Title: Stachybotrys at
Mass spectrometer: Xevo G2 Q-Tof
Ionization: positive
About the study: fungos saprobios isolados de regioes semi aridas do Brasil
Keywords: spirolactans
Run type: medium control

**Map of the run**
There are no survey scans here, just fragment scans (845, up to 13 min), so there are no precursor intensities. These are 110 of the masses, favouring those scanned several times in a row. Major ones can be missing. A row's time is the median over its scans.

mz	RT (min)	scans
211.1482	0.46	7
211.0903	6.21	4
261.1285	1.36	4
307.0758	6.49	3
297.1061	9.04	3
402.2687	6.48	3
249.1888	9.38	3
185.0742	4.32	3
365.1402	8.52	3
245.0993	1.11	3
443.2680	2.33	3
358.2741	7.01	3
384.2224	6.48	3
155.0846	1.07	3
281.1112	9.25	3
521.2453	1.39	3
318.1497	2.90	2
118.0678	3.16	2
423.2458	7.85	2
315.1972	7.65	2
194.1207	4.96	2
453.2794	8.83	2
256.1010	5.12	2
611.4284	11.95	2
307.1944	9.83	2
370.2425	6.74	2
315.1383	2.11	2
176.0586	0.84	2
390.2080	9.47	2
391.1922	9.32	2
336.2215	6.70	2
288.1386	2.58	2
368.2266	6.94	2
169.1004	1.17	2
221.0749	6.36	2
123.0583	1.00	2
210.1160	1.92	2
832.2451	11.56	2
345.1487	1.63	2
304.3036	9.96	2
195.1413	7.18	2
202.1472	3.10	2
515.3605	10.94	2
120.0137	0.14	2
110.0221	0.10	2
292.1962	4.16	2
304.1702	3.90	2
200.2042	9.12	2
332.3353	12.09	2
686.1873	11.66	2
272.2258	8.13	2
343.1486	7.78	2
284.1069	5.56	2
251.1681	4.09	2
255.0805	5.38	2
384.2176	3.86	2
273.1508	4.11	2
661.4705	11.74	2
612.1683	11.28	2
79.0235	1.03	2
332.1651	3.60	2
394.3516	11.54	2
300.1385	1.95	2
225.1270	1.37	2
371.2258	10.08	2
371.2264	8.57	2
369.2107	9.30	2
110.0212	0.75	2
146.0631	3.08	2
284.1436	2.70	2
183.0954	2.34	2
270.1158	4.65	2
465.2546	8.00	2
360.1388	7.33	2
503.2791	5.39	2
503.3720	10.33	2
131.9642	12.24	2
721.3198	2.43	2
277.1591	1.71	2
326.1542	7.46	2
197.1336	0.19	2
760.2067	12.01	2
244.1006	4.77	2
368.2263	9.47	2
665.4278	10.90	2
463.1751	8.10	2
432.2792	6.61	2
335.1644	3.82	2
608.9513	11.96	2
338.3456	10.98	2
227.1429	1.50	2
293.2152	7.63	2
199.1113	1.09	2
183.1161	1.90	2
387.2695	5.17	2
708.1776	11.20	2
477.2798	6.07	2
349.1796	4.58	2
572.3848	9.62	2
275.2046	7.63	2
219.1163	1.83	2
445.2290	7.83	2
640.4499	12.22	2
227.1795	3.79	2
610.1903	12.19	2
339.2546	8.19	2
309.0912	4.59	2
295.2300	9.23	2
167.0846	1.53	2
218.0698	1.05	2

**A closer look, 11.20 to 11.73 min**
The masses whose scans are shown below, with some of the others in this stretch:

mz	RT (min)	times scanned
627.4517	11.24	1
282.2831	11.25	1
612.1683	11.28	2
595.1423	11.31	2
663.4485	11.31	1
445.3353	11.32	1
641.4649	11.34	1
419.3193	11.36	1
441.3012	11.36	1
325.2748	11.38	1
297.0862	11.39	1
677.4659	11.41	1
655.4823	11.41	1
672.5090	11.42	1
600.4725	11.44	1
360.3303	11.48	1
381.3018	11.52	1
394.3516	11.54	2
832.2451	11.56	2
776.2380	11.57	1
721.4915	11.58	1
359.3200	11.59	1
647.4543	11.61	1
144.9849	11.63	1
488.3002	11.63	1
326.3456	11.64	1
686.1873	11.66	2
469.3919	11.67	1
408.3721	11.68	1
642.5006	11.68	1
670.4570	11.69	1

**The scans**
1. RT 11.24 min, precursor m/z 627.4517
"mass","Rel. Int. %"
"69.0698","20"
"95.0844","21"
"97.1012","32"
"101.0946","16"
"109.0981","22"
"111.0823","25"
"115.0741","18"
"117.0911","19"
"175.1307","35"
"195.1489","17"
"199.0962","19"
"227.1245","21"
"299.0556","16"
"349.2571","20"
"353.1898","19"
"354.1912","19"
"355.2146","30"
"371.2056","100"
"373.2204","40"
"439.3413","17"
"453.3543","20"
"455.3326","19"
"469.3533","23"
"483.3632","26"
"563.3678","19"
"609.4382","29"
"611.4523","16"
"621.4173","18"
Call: Tentative composition C35H63O9+.
Peaks: 69.0698 = C5H9+; 95.0844 = C7H11+; 97.1012 = C7H13+; 115.0741 = C6H11O2+; 117.0911 = C6H13O2+; 199.0962 = C10H15O4+; 349.2571 = C18H37O6+; 371.2056 = C19H31O7+; 373.2204 = C19H33O7+; 439.3413 = C26H47O5+; 453.3543 = C27H49O5+; 455.3326 = C26H47O6+; 469.3533 = C27H49O6+; 609.4382 = C35H61O8+ (H2O lost)

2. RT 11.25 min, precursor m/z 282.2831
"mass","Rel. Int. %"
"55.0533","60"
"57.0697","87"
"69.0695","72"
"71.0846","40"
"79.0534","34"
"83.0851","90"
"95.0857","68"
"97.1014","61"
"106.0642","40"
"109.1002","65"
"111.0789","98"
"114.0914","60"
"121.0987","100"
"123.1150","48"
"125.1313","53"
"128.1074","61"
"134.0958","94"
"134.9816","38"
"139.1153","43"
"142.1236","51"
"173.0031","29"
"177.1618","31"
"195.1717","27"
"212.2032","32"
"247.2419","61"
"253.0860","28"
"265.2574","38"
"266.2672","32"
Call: Tentative composition C18H36NO+.

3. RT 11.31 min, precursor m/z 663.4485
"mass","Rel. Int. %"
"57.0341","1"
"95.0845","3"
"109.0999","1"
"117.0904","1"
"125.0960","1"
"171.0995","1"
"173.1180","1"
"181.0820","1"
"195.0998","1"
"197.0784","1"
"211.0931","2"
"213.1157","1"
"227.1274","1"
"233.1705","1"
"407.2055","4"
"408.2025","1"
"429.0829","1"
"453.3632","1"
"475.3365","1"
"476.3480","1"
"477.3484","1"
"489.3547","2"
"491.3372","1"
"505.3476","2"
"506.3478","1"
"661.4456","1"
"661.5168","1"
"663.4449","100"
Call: Low-mass fragments fit 57.0341 C3H5O+.

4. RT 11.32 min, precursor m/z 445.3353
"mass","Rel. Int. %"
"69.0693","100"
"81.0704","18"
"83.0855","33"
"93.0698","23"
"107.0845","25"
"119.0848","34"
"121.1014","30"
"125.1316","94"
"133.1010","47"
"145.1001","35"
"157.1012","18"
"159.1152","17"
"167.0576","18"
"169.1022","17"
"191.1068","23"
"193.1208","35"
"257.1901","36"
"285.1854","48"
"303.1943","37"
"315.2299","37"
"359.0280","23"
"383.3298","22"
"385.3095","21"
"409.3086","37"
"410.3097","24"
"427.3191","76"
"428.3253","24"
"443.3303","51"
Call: Ion C28H45O4+, likely [M+H]+ of C28H44O4; structure open.
Peaks: 69.0693 = C5H9+; 81.0704 = C6H9+; 83.0855 = C6H11+; 93.0698 = C7H9+; 107.0845 = C8H11+; 119.0848 = C9H11+; 121.1014 = C9H13+; 125.1316 = C9H17+; 133.1010 = C10H13+; 145.1001 = C11H13+; 157.1012 = C12H13+; 191.1068 = C12H15O2+; 193.1208 = C12H17O2+; 257.1901 = C18H25O+; 285.1854 = C19H25O2+; 303.1943 = C19H27O3+; 315.2299 = C21H31O2+; 383.3298 = C27H43O+ (CH2O3 lost); 385.3095 = C26H41O2+ (C2H4O2 lost); 409.3086 = C28H41O2+ (2 H2O lost); 427.3191 = C28H43O3+ (H2O lost)

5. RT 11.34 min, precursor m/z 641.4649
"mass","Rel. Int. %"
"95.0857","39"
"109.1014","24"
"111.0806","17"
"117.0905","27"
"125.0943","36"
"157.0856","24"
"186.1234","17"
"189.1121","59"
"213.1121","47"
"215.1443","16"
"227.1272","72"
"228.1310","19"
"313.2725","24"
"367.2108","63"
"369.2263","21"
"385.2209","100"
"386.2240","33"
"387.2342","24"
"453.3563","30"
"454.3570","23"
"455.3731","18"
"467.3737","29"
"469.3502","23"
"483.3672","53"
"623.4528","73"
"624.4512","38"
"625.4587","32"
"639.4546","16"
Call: Low-mass fragments fit 111.0806 C7H11O+, 109.1014 C8H13+, 95.0857 C7H11+.

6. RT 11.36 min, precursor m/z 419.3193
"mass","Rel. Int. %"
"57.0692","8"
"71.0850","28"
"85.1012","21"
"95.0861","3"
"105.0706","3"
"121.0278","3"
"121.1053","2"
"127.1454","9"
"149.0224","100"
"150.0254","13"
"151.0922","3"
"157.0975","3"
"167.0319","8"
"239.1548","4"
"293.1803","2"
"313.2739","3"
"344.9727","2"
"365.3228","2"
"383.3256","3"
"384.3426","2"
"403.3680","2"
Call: Low-mass fragments fit 85.1012 C6H13+, 71.0850 C5H11+, 57.0692 C4H9+. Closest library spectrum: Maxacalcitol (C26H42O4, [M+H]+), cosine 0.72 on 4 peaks; too weak to name it.

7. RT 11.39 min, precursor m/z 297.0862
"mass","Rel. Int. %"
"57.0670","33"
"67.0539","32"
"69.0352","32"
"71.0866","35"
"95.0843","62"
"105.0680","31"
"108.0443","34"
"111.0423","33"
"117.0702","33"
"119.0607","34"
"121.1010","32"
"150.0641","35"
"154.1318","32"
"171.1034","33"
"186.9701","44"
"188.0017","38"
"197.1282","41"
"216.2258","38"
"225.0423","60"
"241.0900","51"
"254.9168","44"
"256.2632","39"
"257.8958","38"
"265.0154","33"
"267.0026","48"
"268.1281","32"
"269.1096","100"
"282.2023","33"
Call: Low-mass fragments fit 117.0702 C9H9+, 67.0539 C5H7+.

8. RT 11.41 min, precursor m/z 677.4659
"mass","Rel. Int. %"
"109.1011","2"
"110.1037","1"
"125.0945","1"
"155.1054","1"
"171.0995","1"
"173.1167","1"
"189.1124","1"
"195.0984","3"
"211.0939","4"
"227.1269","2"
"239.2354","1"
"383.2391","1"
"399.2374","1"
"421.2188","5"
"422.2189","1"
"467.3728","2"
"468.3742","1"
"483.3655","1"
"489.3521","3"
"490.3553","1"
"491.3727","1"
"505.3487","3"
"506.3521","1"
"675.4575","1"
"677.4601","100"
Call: Tentative composition C37H66NaO9+.
Peaks: 109.1011 = C8H13+; 125.0945 = C6H14NaO+; 155.1054 = C9H15O2+; 171.0995 = C7H16NaO3+; 173.1167 = C9H17O3+; 189.1124 = C9H17O4+; 195.0984 = C9H16NaO3+; 211.0939 = C9H16NaO4+; 227.1269 = C12H19O4+; 239.2354 = C16H31O+; 383.2391 = C19H36NaO6+; 399.2374 = C21H35O7+; 421.2188 = C21H34NaO7+; 489.3521 = C28H50NaO5+

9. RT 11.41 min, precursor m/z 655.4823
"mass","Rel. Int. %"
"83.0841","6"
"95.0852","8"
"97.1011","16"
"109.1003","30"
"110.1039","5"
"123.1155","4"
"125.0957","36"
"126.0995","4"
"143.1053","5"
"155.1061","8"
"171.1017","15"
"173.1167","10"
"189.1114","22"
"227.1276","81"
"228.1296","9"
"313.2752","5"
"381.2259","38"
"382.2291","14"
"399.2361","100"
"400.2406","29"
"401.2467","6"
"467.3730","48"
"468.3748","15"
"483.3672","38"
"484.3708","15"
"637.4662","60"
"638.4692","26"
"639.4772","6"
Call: Tentative composition C37H67O9+.
Peaks: 95.0852 = C7H11+; 97.1011 = C7H13+; 109.1003 = C8H13+; 123.1155 = C9H15+; 125.0957 = C8H13O+; 143.1053 = C8H15O2+; 155.1061 = C9H15O2+; 171.1017 = C9H15O3+; 173.1167 = C9H17O3+; 189.1114 = C9H17O4+; 227.1276 = C12H19O4+; 313.2752 = C19H37O3+; 381.2259 = C21H33O6+; 399.2361 = C21H35O7+; 467.3730 = C28H51O5+; 483.3672 = C28H51O6+; 637.4662 = C37H65O8+ (H2O lost)

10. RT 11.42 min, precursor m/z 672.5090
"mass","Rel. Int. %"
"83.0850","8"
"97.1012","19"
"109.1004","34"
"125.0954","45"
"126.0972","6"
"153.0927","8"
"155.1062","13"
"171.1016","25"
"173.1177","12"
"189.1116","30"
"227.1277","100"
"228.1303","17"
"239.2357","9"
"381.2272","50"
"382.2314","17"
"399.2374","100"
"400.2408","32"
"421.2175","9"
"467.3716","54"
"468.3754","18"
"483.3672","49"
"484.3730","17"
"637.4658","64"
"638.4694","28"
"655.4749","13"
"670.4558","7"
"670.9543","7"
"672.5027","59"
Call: Tentative composition C37H70NO9+.
Peaks: 83.0850 = C6H11+; 97.1012 = C7H13+; 109.1004 = C8H13+; 125.0954 = C8H13O+; 155.1062 = C9H15O2+; 171.1016 = C9H15O3+; 173.1177 = C9H17O3+; 189.1116 = C9H17O4+; 227.1277 = C12H19O4+; 239.2357 = C16H31O+; 399.2374 = C21H35O7+; 467.3716 = C28H51O5+; 483.3672 = C28H51O6+; 637.4658 = C37H65O8+ (H2O + NH3 lost); 655.4749 = C37H67O9+ (NH3 lost); 672.5027 = C37H70NO9+ (precursor)

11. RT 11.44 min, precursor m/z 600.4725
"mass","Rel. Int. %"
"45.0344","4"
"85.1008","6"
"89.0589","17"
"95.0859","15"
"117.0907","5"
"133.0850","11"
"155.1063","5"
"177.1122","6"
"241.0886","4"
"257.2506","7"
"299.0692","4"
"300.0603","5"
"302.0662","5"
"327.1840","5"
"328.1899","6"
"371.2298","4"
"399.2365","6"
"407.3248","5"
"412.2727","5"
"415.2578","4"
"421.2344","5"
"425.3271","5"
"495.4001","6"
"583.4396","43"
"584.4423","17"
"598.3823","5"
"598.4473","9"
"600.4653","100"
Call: Tentatively Polidocanol, CCCCCCCCCCCCOCCOCCOCCOCCOCCOCCOCCOCCOCCO or a related isomer (C30H62O10, [M+NH4]+).
Peaks: 45.0344 = C2H5O+; 85.1008 = C6H13+; 89.0589 = C4H9O2+; 95.0859 = C7H11+; 117.0907 = C6H13O2+; 133.0850 = C6H13O3+; 155.1063 = C9H15O2+; 177.1122 = C8H17O4+; 583.4396 = C30H63O10+ (NH3 lost); 600.4653 = C30H66NO10+ (precursor)

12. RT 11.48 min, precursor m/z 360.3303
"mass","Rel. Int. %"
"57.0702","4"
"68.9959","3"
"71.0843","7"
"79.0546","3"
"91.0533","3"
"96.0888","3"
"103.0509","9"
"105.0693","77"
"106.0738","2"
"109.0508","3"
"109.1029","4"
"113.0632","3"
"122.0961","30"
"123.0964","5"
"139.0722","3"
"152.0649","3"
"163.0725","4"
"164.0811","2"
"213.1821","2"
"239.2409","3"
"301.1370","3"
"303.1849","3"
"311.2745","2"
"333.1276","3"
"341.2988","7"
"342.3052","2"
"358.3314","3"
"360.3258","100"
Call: Tentatively C16 0 N-Acyl 2-phenylethylamine, CCCCCCCCCCCCCCCC(=O)NCCc1ccccc1 or a related isomer (C24H41NO, [M+H]+). Likely class: Fatty Acyls.
Peaks: 57.0702 = C4H9+; 71.0843 = C5H11+; 105.0693 = C8H9+; 122.0961 = C8H12N+; 360.3258 = C24H42NO+ (precursor)
Candidates for C24H41NO [M+H]+, with the chance of each: C16 0 N-Acyl 2-phenylethylamine, CCCCCCCCCCCCCCCC(=O)NCCc1ccccc1: 0.35; N-[(4-methylphenyl)methyl]hexadecanamide, CCCCCCCCCCCCCCCC(=O)NCc1ccc(C)cc1: 0.04; none of these: 0.61

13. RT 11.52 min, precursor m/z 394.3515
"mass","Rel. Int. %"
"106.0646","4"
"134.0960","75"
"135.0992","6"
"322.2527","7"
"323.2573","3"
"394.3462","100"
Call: [M+H]+ of C28H43N, probably DODPA, CC(C)(C)CC(C)(C)c1ccc(Nc2ccc(C(C)(C)CC(C)(C)C)cc2)cc1.
Peaks: 106.0646 = C7H8N+; 134.0960 = C9H12N+; 322.2527 = C23H32N+ (piece *C(C)(C)c1ccc(Nc2ccc(C(C)(C)CC(C)(C)C)cc2)cc1); 394.3462 = C28H44N+ (precursor)
Candidates for C28H43N [M+H]+, with the chance of each: DODPA, CC(C)(C)CC(C)(C)c1ccc(Nc2ccc(C(C)(C)CC(C)(C)C)cc2)cc1: 0.79; none of these: 0.21

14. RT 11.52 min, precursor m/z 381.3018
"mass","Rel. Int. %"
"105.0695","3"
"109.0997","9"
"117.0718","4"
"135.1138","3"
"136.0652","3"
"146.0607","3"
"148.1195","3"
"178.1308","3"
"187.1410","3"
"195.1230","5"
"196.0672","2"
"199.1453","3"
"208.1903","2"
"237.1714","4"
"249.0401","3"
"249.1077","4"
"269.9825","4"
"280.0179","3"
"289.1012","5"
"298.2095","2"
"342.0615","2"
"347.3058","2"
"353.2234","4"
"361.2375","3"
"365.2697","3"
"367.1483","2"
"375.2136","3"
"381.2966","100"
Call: Ion formula C21H42NaO4+; adduct and structure open. This ion alone may not settle the call.

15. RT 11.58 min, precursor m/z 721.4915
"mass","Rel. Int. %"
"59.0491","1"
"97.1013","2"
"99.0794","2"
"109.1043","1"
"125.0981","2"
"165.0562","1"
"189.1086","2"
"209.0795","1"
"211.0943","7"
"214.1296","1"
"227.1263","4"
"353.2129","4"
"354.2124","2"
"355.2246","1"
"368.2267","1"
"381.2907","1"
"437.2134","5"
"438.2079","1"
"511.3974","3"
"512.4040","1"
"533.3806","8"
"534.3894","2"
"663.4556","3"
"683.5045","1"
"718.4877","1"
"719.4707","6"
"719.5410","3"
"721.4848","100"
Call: Tentative composition C39H70NaO10+. This ion alone may not settle the call.
Peaks: 59.0491 = C3H7O+; 97.1013 = C7H13+; 99.0794 = C6H11O+; 209.0795 = C11H13O4+; 211.0943 = C9H16NaO4+; 437.2134 = C21H34NaO8+; 721.4848 = C39H70NaO10+ (precursor)

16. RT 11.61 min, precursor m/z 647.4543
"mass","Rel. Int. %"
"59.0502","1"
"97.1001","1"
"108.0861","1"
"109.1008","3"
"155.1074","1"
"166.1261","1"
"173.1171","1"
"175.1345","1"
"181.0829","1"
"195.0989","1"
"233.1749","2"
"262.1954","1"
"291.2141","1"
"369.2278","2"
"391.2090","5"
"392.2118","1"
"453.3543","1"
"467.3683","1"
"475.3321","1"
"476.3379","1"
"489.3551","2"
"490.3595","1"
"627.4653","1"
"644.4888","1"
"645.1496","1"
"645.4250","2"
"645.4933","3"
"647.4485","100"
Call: Low-mass fragments fit 155.1074 C9H15O2+, 109.1008 C8H13+, 97.1001 C7H13+.

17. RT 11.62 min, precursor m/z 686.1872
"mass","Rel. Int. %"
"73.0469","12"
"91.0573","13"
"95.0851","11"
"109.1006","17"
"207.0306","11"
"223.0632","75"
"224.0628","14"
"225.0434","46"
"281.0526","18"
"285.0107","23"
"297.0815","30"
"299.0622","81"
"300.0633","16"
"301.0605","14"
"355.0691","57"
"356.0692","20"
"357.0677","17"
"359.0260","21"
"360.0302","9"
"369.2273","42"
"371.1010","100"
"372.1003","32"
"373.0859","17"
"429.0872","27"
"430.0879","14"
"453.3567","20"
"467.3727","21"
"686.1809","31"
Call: Low-mass fragments fit 109.1006 C8H13+, 95.0851 C7H11+.

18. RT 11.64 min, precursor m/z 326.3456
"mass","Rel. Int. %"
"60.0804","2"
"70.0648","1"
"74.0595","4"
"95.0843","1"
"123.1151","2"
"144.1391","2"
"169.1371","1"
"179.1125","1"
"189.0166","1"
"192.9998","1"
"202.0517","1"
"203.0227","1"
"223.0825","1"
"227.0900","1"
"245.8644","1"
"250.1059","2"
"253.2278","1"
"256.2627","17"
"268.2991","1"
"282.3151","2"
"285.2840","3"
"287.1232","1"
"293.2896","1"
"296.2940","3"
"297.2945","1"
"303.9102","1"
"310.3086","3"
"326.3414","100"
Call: [M+H]+ of C21H43NO; probably amylamine-C16:0, CCCCCCCCCCCCCCCC(=O)NCCCCC or a near isomer.
Peaks: 60.0804 = C3H10N+; 70.0648 = C4H8N+; 74.0595 = C3H8NO+; 95.0843 = C7H11+; 144.1391 = C8H18NO+; 256.2627 = C16H34NO+ (C5H10 lost); 268.2991 = C18H38N+ (C3H6O lost); 282.3151 = C19H40N+ (C2H4O lost); 296.2940 = C19H38NO+ (C2H6 lost); 310.3086 = C20H40NO+ (CH4 lost); 326.3414 = C21H44NO+ (precursor)
Candidates for C21H43NO [M+H]+, with the chance of each: amylamine-C16:0, CCCCCCCCCCCCCCCC(=O)NCCCCC: 0.06; N-(3-methylbutyl)hexadecanamide, CCCCCCCCCCCCCCCC(=O)NCCC(C)C: 0.05; none of these: 0.89

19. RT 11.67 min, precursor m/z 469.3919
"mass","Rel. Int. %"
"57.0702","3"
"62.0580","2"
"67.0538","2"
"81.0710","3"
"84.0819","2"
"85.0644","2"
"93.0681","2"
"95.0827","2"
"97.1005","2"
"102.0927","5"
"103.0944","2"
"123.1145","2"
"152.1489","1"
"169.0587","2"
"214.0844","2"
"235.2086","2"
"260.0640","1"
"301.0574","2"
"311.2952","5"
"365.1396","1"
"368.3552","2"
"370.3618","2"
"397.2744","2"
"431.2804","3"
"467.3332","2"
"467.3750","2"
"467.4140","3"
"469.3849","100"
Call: Low-mass fragments fit 97.1005 C7H13+, 67.0538 C5H7+, 57.0702 C4H9+.

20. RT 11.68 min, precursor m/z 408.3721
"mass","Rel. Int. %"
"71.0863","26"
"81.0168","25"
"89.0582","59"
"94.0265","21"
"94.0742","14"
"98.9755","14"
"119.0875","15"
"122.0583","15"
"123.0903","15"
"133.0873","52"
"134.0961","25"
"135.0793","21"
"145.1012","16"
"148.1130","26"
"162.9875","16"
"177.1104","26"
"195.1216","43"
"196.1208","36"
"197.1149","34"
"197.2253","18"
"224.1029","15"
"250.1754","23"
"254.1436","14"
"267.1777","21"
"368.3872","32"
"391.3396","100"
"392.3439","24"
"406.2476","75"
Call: Tentative composition C22H50NO5+. This scan alone may not settle the call.

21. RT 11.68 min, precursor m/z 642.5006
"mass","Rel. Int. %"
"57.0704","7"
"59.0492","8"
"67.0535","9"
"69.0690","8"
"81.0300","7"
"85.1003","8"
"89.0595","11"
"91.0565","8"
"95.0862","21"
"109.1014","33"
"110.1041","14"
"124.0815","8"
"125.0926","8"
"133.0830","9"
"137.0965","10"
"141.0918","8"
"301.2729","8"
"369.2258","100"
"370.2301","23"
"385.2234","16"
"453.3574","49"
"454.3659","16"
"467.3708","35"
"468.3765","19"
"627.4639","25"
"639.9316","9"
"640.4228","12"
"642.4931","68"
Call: Tentative composition C36H68NO8+.
Peaks: 57.0704 = C4H9+; 59.0492 = C3H7O+; 67.0535 = C5H7+; 69.0690 = C5H9+; 85.1003 = C6H13+; 95.0862 = C7H11+; 109.1014 = C8H13+; 137.0965 = C9H13O+; 141.0918 = C8H13O2+; 301.2729 = C18H37O3+; 369.2258 = C20H33O6+; 385.2234 = C20H33O7+; 453.3574 = C27H49O5+; 467.3708 = C28H51O5+; 642.4931 = C36H68NO8+ (precursor)

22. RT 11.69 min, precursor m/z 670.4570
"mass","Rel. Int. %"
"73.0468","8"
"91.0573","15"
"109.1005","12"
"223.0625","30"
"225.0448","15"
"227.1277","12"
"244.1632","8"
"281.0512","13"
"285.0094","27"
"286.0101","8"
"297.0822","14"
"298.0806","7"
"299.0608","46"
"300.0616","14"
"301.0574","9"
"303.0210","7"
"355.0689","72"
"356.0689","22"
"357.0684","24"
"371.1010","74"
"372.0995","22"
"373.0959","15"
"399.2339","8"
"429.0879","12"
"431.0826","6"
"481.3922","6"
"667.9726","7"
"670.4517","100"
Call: Low-mass fragments fit 109.1005 C8H13+.

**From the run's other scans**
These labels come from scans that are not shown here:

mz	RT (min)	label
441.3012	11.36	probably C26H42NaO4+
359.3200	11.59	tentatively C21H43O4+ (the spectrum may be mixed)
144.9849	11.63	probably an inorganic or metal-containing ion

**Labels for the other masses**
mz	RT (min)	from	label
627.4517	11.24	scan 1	tentatively C35H63O9+
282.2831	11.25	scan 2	tentatively C18H36NO+
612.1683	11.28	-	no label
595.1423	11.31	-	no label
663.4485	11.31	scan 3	no label
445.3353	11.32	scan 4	probably C28H44O4 [M+H]+
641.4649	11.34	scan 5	no label
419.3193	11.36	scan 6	no label
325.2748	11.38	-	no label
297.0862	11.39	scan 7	no label
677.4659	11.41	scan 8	tentatively C37H66NaO9+
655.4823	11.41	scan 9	tentatively C37H67O9+
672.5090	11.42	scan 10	tentatively C37H70NO9+
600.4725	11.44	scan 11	tentatively Polidocanol or an isomer, C30H62O10 [M+NH4]+, usually a lab contaminant
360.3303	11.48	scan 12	tentatively C16 0 N-Acyl 2-phenylethylamine or an isomer, C24H41NO [M+H]+
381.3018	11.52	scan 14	probably C21H42NaO4+
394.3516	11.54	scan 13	likely DODPA, C28H43N [M+H]+, usually a lab contaminant
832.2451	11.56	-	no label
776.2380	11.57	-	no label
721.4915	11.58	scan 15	tentatively C39H70NaO10+
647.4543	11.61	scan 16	no label
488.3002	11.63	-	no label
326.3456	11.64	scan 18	likely amylamine-C16:0 or an isomer, C21H43NO [M+H]+, usually a lab contaminant
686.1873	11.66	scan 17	no label
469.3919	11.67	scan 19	no label
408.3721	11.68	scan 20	tentatively C22H50NO5+
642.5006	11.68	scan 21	tentatively C36H68NO8+
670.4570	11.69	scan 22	no label